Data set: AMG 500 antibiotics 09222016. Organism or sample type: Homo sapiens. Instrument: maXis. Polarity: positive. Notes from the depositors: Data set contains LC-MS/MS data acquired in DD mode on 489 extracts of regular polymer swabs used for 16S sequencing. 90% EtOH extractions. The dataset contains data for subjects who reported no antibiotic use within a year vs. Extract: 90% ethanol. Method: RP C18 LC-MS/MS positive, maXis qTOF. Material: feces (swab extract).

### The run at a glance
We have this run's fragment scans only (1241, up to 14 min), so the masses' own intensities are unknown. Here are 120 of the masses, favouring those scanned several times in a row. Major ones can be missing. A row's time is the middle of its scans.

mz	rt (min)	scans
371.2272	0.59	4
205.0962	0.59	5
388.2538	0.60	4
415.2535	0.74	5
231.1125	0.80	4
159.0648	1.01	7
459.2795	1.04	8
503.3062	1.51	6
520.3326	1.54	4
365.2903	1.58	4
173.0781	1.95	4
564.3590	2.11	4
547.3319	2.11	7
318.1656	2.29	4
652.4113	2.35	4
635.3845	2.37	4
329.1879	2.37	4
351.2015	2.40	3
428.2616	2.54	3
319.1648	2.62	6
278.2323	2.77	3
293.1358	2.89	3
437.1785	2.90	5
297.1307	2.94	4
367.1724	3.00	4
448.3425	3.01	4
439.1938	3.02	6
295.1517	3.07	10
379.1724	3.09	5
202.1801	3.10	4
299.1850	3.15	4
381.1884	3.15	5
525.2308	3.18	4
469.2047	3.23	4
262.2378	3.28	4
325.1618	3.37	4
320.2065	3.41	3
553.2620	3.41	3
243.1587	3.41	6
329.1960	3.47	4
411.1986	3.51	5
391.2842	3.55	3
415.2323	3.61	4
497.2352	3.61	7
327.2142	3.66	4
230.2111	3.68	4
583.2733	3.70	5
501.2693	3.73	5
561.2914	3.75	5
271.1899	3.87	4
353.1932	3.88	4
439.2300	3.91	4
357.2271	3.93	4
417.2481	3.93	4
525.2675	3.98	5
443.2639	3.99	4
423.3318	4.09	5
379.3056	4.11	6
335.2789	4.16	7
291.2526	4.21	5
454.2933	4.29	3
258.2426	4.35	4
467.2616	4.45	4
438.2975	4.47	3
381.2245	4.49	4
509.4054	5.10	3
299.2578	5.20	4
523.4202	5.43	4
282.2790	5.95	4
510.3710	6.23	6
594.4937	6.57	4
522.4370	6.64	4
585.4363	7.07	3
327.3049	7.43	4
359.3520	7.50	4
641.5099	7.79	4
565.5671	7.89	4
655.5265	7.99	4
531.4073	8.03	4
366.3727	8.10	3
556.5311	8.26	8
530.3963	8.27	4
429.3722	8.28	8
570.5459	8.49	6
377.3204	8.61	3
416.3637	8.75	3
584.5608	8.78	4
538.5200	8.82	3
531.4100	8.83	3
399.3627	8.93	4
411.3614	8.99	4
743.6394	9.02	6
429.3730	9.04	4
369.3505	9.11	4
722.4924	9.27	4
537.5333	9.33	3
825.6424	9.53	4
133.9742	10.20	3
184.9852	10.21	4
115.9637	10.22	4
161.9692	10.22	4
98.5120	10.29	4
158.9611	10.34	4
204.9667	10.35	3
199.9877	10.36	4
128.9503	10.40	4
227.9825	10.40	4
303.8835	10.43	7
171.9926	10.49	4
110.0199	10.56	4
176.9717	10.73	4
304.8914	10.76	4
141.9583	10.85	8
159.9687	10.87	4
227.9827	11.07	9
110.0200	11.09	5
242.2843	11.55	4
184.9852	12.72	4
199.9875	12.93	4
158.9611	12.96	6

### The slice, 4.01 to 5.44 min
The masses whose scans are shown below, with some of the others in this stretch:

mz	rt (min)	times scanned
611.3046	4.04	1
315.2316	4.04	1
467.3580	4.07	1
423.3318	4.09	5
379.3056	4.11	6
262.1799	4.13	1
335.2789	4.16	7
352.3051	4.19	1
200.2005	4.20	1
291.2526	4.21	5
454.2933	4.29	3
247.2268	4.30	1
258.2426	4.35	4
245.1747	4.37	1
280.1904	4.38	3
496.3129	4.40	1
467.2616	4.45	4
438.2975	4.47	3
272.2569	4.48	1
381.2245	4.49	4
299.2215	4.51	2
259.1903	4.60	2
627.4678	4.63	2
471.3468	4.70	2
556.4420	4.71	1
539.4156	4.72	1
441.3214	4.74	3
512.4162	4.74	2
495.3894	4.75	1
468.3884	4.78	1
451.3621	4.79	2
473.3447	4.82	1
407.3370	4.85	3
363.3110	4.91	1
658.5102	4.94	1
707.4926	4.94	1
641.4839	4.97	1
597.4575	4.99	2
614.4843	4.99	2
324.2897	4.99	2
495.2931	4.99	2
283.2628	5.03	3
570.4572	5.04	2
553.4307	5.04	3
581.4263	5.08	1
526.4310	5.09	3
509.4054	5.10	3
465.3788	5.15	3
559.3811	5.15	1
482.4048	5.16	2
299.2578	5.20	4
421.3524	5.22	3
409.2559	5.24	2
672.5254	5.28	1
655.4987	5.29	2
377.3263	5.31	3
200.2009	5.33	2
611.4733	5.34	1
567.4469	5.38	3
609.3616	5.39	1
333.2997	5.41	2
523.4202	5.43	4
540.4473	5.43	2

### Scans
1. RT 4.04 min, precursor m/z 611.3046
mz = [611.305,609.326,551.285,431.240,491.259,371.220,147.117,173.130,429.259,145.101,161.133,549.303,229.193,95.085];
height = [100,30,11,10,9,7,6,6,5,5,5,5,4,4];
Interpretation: Precursor loses C6H12O6 to 431.240. By mass alone: 161.133 C12H17+, 147.117 C11H15+, 145.101 C11H13+, 95.085 C7H11+. No formula scored well. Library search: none.

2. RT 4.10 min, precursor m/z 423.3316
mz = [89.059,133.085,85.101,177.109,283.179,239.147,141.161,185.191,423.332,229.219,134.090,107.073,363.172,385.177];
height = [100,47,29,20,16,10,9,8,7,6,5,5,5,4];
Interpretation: Ion C22H47O7+, likely [M+H]+ of C22H46O7; structure open. This scan alone may not settle the call.
Candidates for C22H46O7 [M+H]+, with the chance of each:
- CCCCCCCCCCOCCOCCOCCOCCOCCOCCO, p=28%
- CCCCCCC(CCC)OCCOCCOCCOCCOCCOCCO, p=4%
- something else, p=68%
Peak assignments:
- 85.101 C6H13+
- 89.059 C4H9O2+
- 133.085 C6H13O3+
- 185.191 C12H25O+
- 239.147 C10H23O6+
- 423.332 C22H47O7+ (precursor)

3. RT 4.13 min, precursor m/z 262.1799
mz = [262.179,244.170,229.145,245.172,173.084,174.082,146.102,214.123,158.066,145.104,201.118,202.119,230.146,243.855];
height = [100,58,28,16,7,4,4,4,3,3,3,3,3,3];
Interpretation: Ion formula C16H24NO2+; adduct and structure open. This scan alone may not settle the call.
Peak assignments:
- 214.123 C14H16NO+
- 229.145 C15H19NO+•
- 244.170 C16H22NO+
- 262.179 C16H24NO2+ (precursor)

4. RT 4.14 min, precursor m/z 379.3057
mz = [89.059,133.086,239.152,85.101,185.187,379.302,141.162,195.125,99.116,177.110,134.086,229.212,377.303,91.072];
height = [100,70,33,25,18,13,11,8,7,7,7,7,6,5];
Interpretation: Ion C20H43O6+, likely [M+H]+ of C20H42O6; structure open. Class: Organooxygen compounds. This scan alone may not settle the call.
Candidates for C20H42O6 [M+H]+, with the chance of each:
- 2-[2-[2-[2-(2-decoxyethoxy)ethoxy]ethoxy]ethoxy]ethanol, CCCCCCCCCCOCCOCCOCCOCCOCCO, p=31%
- CC(C)CCCCCCCOCCOCCOCCOCCOCCO, p=4%
- CCCCCCC(C)CCOCCOCCOCCOCCOCCO, p=3%
- something else, p=62%
Peak assignments:
- 85.101 C6H13+
- 89.059 C4H9O2+
- 99.116 C7H15+
- 133.086 C6H13O3+
- 379.302 C20H43O6+ (precursor)

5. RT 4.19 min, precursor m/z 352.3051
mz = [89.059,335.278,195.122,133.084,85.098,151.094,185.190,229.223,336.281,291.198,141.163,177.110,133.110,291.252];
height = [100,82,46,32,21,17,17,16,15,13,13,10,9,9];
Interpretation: Best ion formula, uncertain: C18H42NO5+. This scan alone may not settle the call.
Candidates for C18H38O5 [M+NH4]+, with the chance of each:
- 2-[2-[2-(2-decoxyethoxy)ethoxy]ethoxy]ethanol, CCCCCCCCCCOCCOCCOCCOCCO, p=24%
- something else, p=76%
Peak assignments:
- 141.163 C10H21+
- 185.190 C12H25O+
- 195.122 C8H19O5+
- 291.252 C16H35O4+
- 335.278 C18H39O5+

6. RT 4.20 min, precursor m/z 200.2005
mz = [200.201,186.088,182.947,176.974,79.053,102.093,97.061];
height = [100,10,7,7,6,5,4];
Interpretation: Ion formula C12H26NO+; adduct and structure open. This scan alone may not settle the call.

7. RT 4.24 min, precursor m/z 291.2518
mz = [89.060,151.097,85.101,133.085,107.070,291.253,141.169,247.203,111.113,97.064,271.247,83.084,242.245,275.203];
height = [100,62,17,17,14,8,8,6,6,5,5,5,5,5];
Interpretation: Ion C16H35O4+, likely [M+H]+ of C16H34O4; structure open. Class: Organooxygen compounds. This scan alone may not settle the call.
Candidates for C16H34O4 [M+H]+, with the chance of each:
- 2-[2-(2-decoxyethoxy)ethoxy]ethanol, CCCCCCCCCCOCCOCCOCCO, p=35%
- 2-[2-[2-(7-methylnonoxy)ethoxy]ethoxy]ethanol, CCC(C)CCCCCCOCCOCCOCCO, p=3%
- 2-[2-[2-(3-methylnonoxy)ethoxy]ethoxy]ethanol, CCCCCCC(C)CCOCCOCCOCCO, p=3%
- something else, p=59%
Peak assignments:
- 85.101 C6H13+
- 97.064 C6H9O+
- 107.070 C4H11O3+
- 291.253 C16H35O4+ (precursor)

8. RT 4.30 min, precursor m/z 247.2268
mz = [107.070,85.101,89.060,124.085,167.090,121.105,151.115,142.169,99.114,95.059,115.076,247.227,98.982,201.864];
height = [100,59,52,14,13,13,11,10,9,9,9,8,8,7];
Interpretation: Ion C14H31O3+, likely [M+H]+ of C14H30O3; structure open. Class: Organooxygen compounds. This scan alone may not settle the call.
Candidates for C14H30O3 [M+H]+, with the chance of each:
- 2-(2-decoxyethoxy)ethanol, CCCCCCCCCCOCCOCCO, p=38%
- something else, p=62%
Peak assignments:
- 85.101 C6H13+
- 107.070 C4H11O3+
- 115.076 C6H11O2+
- 247.227 C14H31O3+ (precursor)

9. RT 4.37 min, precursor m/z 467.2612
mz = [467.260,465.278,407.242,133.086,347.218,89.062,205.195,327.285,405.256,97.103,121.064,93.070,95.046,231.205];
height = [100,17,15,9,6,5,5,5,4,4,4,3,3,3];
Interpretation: Best ion formula, uncertain: C23H40NaO8+.

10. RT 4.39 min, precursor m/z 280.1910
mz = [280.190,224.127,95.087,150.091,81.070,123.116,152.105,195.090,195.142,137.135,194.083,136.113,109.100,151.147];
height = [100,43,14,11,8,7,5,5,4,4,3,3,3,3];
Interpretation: Ion C16H26NO3+, likely [M+H]+ of C16H25NO3; structure open. This scan alone may not settle the call.
Candidates for C16H25NO3 [M+H]+, with the chance of each:
- Axomadol, COc1cccc(C2(O)CC(O)CCC2CN(C)C)c1, p=20%
- something else, p=80%
Peak assignments:
- 81.070 C6H9+
- 109.100 C8H13+
- 123.116 C9H15+
- 150.091 C9H12NO+
- 151.147 C11H19+
- 224.127 C12H18NO3+
- 280.190 C16H26NO3+ (precursor)

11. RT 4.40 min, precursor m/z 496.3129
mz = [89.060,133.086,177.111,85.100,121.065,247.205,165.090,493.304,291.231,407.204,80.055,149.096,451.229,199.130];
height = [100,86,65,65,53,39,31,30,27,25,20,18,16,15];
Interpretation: By mass alone: 89.060 C4H9O2+, 85.100 C6H13+. Possible markers: 89.060 (polyethylene glycol unit). No formula scored well. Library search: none.

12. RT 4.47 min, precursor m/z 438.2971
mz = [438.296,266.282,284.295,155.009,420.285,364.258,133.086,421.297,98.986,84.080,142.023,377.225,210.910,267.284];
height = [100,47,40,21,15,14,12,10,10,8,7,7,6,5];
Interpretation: A weak lead: LPE O-16:1, C21H44NO6P, [M+H]+.
Peak assignments:
- 84.080 C5H10N+
- 155.009 C3H8O5P+
- 266.282 C18H36N+
- 284.295 C18H38NO+
- 364.258 C18H39NO4P+
- 420.285 C21H43NO5P+
- 438.296 C21H45NO6P+ (precursor)

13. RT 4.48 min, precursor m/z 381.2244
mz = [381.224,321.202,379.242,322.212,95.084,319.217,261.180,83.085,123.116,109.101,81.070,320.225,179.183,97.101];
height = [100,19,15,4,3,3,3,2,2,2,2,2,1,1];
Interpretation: Best ion formula, uncertain: C19H34NaO6+. This scan alone may not settle the call.
Peak assignments:
- 81.070 C6H9+
- 83.085 C6H11+
- 95.084 C7H11+
- 97.101 C7H13+
- 109.101 C8H13+
- 123.116 C9H15+
- 321.202 C17H30NaO4+
- 381.224 C19H34NaO6+ (precursor)

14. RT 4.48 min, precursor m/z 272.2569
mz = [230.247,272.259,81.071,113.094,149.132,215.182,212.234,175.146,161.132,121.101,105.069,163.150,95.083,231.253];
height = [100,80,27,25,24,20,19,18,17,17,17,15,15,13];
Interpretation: Ion formula C16H34NO2+; adduct and structure open. This scan alone may not settle the call.

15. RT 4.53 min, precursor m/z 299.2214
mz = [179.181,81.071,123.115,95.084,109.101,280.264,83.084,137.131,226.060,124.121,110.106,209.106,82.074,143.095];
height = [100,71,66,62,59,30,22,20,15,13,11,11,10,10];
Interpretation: Best ion formula, uncertain: C17H31O4+. This scan alone may not settle the call. Some main peaks are unassigned, so the spectrum may be mixed.

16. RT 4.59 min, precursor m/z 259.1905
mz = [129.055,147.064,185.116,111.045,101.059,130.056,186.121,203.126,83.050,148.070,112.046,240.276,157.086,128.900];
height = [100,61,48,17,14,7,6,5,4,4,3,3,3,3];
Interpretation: Ion C14H27O4+, likely [M+H]+ of C14H26O4; structure open. This scan alone may not settle the call.
Candidates for C14H26O4 [M+H]+, with the chance of each:
- Diisobutyl adipate, CC(C)COC(=O)CCCCC(=O)OCC(C)C, p=24%
- dibutyladipate, CCCCOC(=O)CCCCC(=O)OCCCC, p=6%
- Mono(2-ethylhexyl) adipate, CCCCC(CC)COC(=O)CCCCC(=O)O, p=4%
- something else, p=66%
Peak assignments:
- 101.059 C5H9O2+
- 129.055 C6H9O3+
- 185.116 C10H17O3+

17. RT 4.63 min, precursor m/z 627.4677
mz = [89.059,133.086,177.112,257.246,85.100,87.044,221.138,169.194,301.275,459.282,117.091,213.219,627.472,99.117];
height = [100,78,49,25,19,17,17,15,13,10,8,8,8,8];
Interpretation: Tentatively CCCCCCCCCCCCOCCOCCOCCOCCOCCOCCOCCOCCOCCOCCO or a related isomer (C32H66O11, [M+H]+). Class: Organooxygen compounds.
Candidates for C32H66O11 [M+H]+, with the chance of each:
- CCCCCCCCCCCCOCCOCCOCCOCCOCCOCCOCCOCCOCCOCCO, p=28%
- something else, p=72%
Peak assignments:
- 87.044 C4H7O2+
- 89.059 C4H9O2+
- 99.117 C7H15+
- 117.091 C6H13O2+
- 133.086 C6H13O3+
- 169.194 C12H25+
- 177.112 C8H17O4+
- 221.138 C10H21O5+
- 257.246 C16H33O2+
- 301.275 C18H37O3+
- 627.472 C32H67O11+ (precursor)

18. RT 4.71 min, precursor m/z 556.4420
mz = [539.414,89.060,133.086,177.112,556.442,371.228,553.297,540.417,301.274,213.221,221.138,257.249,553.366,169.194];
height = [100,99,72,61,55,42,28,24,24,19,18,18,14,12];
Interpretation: Tentatively Octaethylene glycol monododecyl ether, CCCCCCCCCCCCOCCOCCOCCOCCOCCOCCOCCOCCO or a related isomer (C28H58O9, [M+NH4]+).
Peak assignments:
- 89.060 C4H9O2+
- 133.086 C6H13O3+
- 169.194 C12H25+
- 177.112 C8H17O4+
- 213.221 C14H29O+
- 221.138 C10H21O5+
- 257.249 C16H33O2+
- 301.274 C18H37O3+
- 371.228 C16H35O9+
- 539.414 C28H59O9+
- 556.442 C28H62NO9+ (precursor)

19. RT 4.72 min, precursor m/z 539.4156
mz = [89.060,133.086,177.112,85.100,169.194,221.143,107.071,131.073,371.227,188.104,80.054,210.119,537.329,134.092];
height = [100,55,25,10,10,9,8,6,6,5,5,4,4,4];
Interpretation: Appears at about the same time as scan 18, and the two masses fit one molecule, C28H58O9, as [M+NH4]+ there and [M+H]+ here. [M+H]+ of C28H58O9; probably Octaethylene glycol monododecyl ether, CCCCCCCCCCCCOCCOCCOCCOCCOCCOCCOCCOCCO or a near isomer. Class: Organooxygen compounds.
Peak assignments:
- 85.100 C6H13+
- 89.060 C4H9O2+
- 133.086 C6H13O3+
- 169.194 C12H25+
- 177.112 C8H17O4+
- 371.227 C16H35O9+

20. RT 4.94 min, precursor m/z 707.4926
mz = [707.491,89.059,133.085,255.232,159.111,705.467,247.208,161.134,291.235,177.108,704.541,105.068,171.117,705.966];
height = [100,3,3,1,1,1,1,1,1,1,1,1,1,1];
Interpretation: Tentatively CCCCCCCCCCCCCOCCOCCOCCOCCOCCOCCOCCOCCOCCOCCOCCO or a related isomer (C35H72O12, [M+Na]+). Class: Organooxygen compounds. This ion alone may not settle the call.
Peak assignments:
- 89.059 C4H9O2+
- 133.085 C6H13O3+
- 171.117 C13H15+
- 255.232 C16H31O2+
- 707.491 C35H72NaO12+ (precursor)

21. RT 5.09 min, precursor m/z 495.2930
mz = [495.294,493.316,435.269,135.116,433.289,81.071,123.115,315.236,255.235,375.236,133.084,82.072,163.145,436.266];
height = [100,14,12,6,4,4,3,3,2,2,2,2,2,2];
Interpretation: Best ion formula, uncertain: C25H44NaO8+.
Peak assignments:
- 81.071 C6H9+
- 135.116 C10H15+
- 433.289 C24H42NaO5+
- 435.269 C23H40NaO6+
- 495.294 C25H44NaO8+ (precursor)

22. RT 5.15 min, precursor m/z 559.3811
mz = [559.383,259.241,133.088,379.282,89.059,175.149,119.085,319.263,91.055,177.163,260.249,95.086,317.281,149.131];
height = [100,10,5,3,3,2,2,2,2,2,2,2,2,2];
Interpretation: Tentatively CCCCCCCCCCCCCC(=O)OCCOCCOCCOCCOCCOCCOCCO or a related isomer (C28H56O9, [M+Na]+). This ion alone may not settle the call.
Peak assignments:
- 89.059 C4H9O2+
- 91.055 C7H7+
- 95.086 C7H11+
- 119.085 C9H11+
- 177.163 C13H21+
- 259.241 C19H31+
- 260.249 C19H32+•
- 317.281 C20H38NaO+
- 379.282 C21H40NaO4+
- 559.383 C28H56NaO9+ (precursor)

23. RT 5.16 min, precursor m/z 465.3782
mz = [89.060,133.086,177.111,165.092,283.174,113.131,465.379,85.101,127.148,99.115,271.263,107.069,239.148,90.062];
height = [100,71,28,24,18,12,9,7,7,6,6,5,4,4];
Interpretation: Tentatively CCCCCCCCCCCCCOCCOCCOCCOCCOCCOCCO or a related isomer (C25H52O7, [M+H]+). Class: Organooxygen compounds.
Candidates for C25H52O7 [M+H]+, with the chance of each:
- CCCCCCCCCCCCCOCCOCCOCCOCCOCCOCCO, p=38%
- CC(C)CCCCCCCCCCOCCOCCOCCOCCOCCOCCO, p=6%
- something else, p=56%
Peak assignments:
- 85.101 C6H13+
- 107.069 C4H11O3+
- 113.131 C8H17+
- 127.148 C9H19+
- 165.092 C10H13O2+
- 239.148 C10H23O6+
- 271.263 C17H35O2+
- 283.174 C12H27O7+
- 465.379 C25H53O7+ (precursor)

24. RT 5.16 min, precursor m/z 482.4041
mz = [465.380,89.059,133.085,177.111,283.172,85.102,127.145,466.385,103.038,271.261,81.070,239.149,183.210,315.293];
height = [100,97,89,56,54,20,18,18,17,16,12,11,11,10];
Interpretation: Elutes with scan 23, and together they fit one molecule, C25H52O7, as [M+H]+ there and [M+NH4]+ here. The ion is then C25H56NO7+.
Candidates for C25H52O7 [M+NH4]+, with the chance of each:
- CCCCCCCCCCCCCOCCOCCOCCOCCOCCOCCO, p=33%
- CC(C)CCCCCCCCCCOCCOCCOCCOCCOCCOCCO, p=15%
- something else, p=52%
Peak assignments:
- 81.070 C6H9+
- 85.102 C6H13+
- 103.038 C4H7O3+
- 183.210 C13H27+
- 239.149 C10H23O6+
- 465.380 C25H53O7+

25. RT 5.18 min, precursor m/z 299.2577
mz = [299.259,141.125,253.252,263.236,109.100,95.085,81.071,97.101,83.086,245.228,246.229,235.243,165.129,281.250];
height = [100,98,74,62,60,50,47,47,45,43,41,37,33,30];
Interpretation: Ion C18H35O3+, likely [M+H]+ of C18H34O3; structure open.

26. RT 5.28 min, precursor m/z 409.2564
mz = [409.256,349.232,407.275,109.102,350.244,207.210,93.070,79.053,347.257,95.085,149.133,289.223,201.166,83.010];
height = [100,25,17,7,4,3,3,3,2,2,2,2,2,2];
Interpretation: Best ion formula, uncertain: C21H38NaO6+.
Peak assignments:
- 79.053 C6H7+
- 83.010 C2H4NaO2+
- 93.070 C7H9+
- 95.085 C7H11+
- 109.102 C8H13+
- 149.133 C11H17+
- 207.210 C15H27+
- 347.257 C20H36NaO3+
- 349.232 C19H34NaO4+
- 409.256 C21H38NaO6+ (precursor)

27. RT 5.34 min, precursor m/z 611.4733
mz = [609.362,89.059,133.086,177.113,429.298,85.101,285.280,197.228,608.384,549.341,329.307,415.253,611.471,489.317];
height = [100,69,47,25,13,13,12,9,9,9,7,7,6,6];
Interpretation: Ion formula C32H67O10+; adduct and structure open. Class: Organooxygen compounds.
Peak assignments:
- 85.101 C6H13+
- 89.059 C4H9O2+
- 133.086 C6H13O3+
- 177.113 C8H17O4+
- 285.280 C18H37O2+
- 415.253 C18H39O10+
- 611.471 C32H67O10+ (precursor)

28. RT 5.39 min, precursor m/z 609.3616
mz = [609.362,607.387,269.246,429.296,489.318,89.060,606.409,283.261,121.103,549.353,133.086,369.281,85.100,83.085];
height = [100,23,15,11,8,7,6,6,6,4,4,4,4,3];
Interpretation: Best ion formula, uncertain: C33H53O10+. This scan alone may not settle the call.
Peak assignments:
- 83.085 C6H11+
- 85.100 C6H13+
- 89.060 C4H9O2+
- 133.086 C6H13O3+
- 269.246 C17H33O2+
- 283.261 C18H35O2+
- 489.318 C29H45O6+
- 609.362 C33H53O10+ (precursor)

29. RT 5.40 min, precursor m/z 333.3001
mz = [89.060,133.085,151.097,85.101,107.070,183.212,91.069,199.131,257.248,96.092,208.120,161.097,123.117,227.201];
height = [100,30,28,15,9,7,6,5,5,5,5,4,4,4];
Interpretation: Tentatively 2-[2-(2-tridecoxyethoxy)ethoxy]ethanol, CCCCCCCCCCCCCOCCOCCOCCO or a related isomer (C19H40O4, [M+H]+). Class: Organooxygen compounds.
Peak assignments:
- 85.101 C6H13+
- 107.070 C4H11O3+
- 123.117 C9H15+
- 151.097 C6H15O4+
- 257.248 C16H33O2+

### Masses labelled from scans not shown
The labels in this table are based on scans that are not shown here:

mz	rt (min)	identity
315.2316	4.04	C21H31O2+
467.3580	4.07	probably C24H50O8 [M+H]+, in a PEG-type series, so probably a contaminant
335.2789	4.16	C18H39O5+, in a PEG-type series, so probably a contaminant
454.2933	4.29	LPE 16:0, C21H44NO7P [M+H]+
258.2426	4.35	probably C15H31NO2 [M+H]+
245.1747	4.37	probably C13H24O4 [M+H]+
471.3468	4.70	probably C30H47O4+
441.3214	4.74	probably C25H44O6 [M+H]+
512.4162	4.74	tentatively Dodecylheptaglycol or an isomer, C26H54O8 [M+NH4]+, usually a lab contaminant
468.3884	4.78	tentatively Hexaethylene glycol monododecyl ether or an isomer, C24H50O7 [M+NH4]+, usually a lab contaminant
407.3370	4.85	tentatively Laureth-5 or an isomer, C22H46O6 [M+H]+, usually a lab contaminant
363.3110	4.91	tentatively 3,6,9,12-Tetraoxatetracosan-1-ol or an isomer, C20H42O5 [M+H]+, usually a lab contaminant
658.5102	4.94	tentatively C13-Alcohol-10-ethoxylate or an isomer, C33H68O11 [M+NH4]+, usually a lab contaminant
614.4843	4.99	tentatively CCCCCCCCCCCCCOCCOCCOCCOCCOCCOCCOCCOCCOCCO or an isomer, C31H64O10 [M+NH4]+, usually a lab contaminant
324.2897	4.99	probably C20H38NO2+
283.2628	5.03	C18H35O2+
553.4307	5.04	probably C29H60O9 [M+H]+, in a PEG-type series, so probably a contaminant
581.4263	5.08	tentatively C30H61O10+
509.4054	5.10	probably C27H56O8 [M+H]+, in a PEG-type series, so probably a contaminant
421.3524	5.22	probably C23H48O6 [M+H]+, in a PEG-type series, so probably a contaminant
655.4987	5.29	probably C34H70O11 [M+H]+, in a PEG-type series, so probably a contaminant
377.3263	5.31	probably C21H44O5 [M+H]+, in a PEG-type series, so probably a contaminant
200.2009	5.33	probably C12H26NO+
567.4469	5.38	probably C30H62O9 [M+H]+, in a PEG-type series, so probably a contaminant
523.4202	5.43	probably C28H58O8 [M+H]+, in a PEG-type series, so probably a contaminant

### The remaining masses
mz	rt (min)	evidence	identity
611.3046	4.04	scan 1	not assigned
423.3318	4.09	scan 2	probably C22H46O7 [M+H]+, in a PEG-type series, so probably a contaminant
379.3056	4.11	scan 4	probably C20H42O6 [M+H]+, in a PEG-type series, so probably a contaminant
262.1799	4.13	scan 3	probably C16H24NO2+
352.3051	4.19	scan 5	tentatively C18H42NO5+
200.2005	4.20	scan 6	probably C12H26NO+
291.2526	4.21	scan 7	probably C16H34O4 [M+H]+, in a PEG-type series, so probably a contaminant
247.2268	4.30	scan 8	probably C14H30O3 [M+H]+, in a PEG-type series, so probably a contaminant
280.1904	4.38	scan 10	probably C16H25NO3 [M+H]+
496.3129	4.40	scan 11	not assigned
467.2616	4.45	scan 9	tentatively C23H40NaO8+
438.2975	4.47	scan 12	tentatively LPE O-16:1, C21H44NO6P [M+H]+
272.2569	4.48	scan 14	probably C16H34NO2+
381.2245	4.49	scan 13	tentatively C19H34NaO6+
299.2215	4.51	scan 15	tentatively C17H31O4+ (the spectrum may be mixed)
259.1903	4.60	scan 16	probably C14H26O4 [M+H]+
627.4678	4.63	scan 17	tentatively CCCCCCCCCCCCOCCOCCOCCOCCOCCOCCOCCOCCOCCOCCO or an isomer, C32H66O11 [M+H]+, usually a lab contaminant
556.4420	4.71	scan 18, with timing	probably [M+NH4]+ of the molecule that gives 539.4156 (likely Octaethylene glycol monododecyl ether or an isomer), usually a lab contaminant
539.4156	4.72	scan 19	likely Octaethylene glycol monododecyl ether or an isomer, C28H58O9 [M+H]+, usually a lab contaminant
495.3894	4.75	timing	probably [M+H]+ of the molecule that gives 512.4162 (tentatively Dodecylheptaglycol or an isomer), usually a lab contaminant
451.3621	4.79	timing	probably [M+H]+ of the molecule that gives 468.3884 (tentatively Hexaethylene glycol monododecyl ether or an isomer), usually a lab contaminant
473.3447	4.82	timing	probably [M+Na]+ of the molecule that gives 468.3884 (tentatively Hexaethylene glycol monododecyl ether or an isomer), usually a lab contaminant
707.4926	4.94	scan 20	tentatively CCCCCCCCCCCCCOCCOCCOCCOCCOCCOCCOCCOCCOCCOCCOCCO or an isomer, C35H72O12 [M+Na]+, usually a lab contaminant
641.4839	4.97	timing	probably [M+H]+ of the molecule that gives 658.5102 (tentatively C13-Alcohol-10-ethoxylate or an isomer), usually a lab contaminant
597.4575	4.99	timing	probably [M+H]+ of the molecule that gives 614.4843 (tentatively CCCCCCCCCCCCCOCCOCCOCCOCCOCCOCCOCCOCCOCCO or an isomer), usually a lab contaminant
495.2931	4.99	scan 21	tentatively C25H44NaO8+
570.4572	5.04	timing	probably [M+NH4]+ of the molecule that gives 553.4307 (C29H60O9), in a PEG-type series, so probably a contaminant
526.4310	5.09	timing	probably [M+NH4]+ of the molecule that gives 509.4054 (C27H56O8), in a PEG-type series, so probably a contaminant
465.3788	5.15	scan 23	tentatively CCCCCCCCCCCCCOCCOCCOCCOCCOCCOCCO or an isomer, C25H52O7 [M+H]+, usually a lab contaminant
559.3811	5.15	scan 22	tentatively CCCCCCCCCCCCCC(=O)OCCOCCOCCOCCOCCOCCOCCO or an isomer, C28H56O9 [M+Na]+, usually a lab contaminant
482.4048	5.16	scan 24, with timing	probably [M+NH4]+ of the molecule that gives 465.3788 (tentatively CCCCCCCCCCCCCOCCOCCOCCOCCOCCOCCO or an isomer), usually a lab contaminant
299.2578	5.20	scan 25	probably C18H34O3 [M+H]+
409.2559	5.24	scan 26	tentatively C21H38NaO6+
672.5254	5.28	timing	probably [M+NH4]+ of the molecule that gives 655.4987 (C34H70O11), in a PEG-type series, so probably a contaminant
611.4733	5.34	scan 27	C32H67O10+, in a PEG-type series, so probably a contaminant
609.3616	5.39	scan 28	tentatively C33H53O10+
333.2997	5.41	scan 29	tentatively 2-[2-(2-tridecoxyethoxy)ethoxy]ethanol or an isomer, C19H40O4 [M+H]+, usually a lab contaminant
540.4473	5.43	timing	probably [M+NH4]+ of the molecule that gives 523.4202 (C28H58O8), in a PEG-type series, so probably a contaminant

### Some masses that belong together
- At 4.72 min, 2 masses probably come from one molecule, likely Octaethylene glycol monododecyl ether or an isomer (C28H58O9), usually a lab contaminant: 539.4156 [M+H]+ and 556.4420 [M+NH4]+.
- At 4.74 min, 2 masses probably come from one molecule, tentatively Dodecylheptaglycol or an isomer (C26H54O8), usually a lab contaminant: 512.4162 [M+NH4]+ and 495.3894 [M+H]+.
- At 4.78 min, 3 masses probably come from one molecule, tentatively Hexaethylene glycol monododecyl ether or an isomer (C24H50O7), usually a lab contaminant: 468.3884 [M+NH4]+, 451.3621 [M+H]+ and 473.3447 [M+Na]+.
- At 4.94 min, 2 masses probably come from one molecule, tentatively C13-Alcohol-10-ethoxylate or an isomer (C33H68O11), usually a lab contaminant: 658.5102 [M+NH4]+ and 641.4839 [M+H]+.
- At 4.99 min, 2 masses probably come from one molecule, tentatively CCCCCCCCCCCCCOCCOCCOCCOCCOCCOCCOCCOCCOCCO or an isomer (C31H64O10), usually a lab contaminant: 614.4843 [M+NH4]+ and 597.4575 [M+H]+.
- At 5.04 min, 2 masses probably come from one molecule, C29H60O9, in a PEG-type series, so probably a contaminant: 553.4307 [M+H]+ and 570.4572 [M+NH4]+.
- At 5.10 min, 2 masses probably come from one molecule, C27H56O8, in a PEG-type series, so probably a contaminant: 509.4054 [M+H]+ and 526.4310 [M+NH4]+.
- At 5.15 min, 2 masses probably come from one molecule, tentatively CCCCCCCCCCCCCOCCOCCOCCOCCOCCOCCO or an isomer (C25H52O7), usually a lab contaminant: 465.3788 [M+H]+ and 482.4048 [M+NH4]+.
- At 5.29 min, 2 masses probably come from one molecule, C34H70O11, in a PEG-type series, so probably a contaminant: 655.4987 [M+H]+ and 672.5254 [M+NH4]+.
- At 5.43 min, 2 masses probably come from one molecule, C28H58O8, in a PEG-type series, so probably a contaminant: 523.4202 [M+H]+ and 540.4473 [M+NH4]+.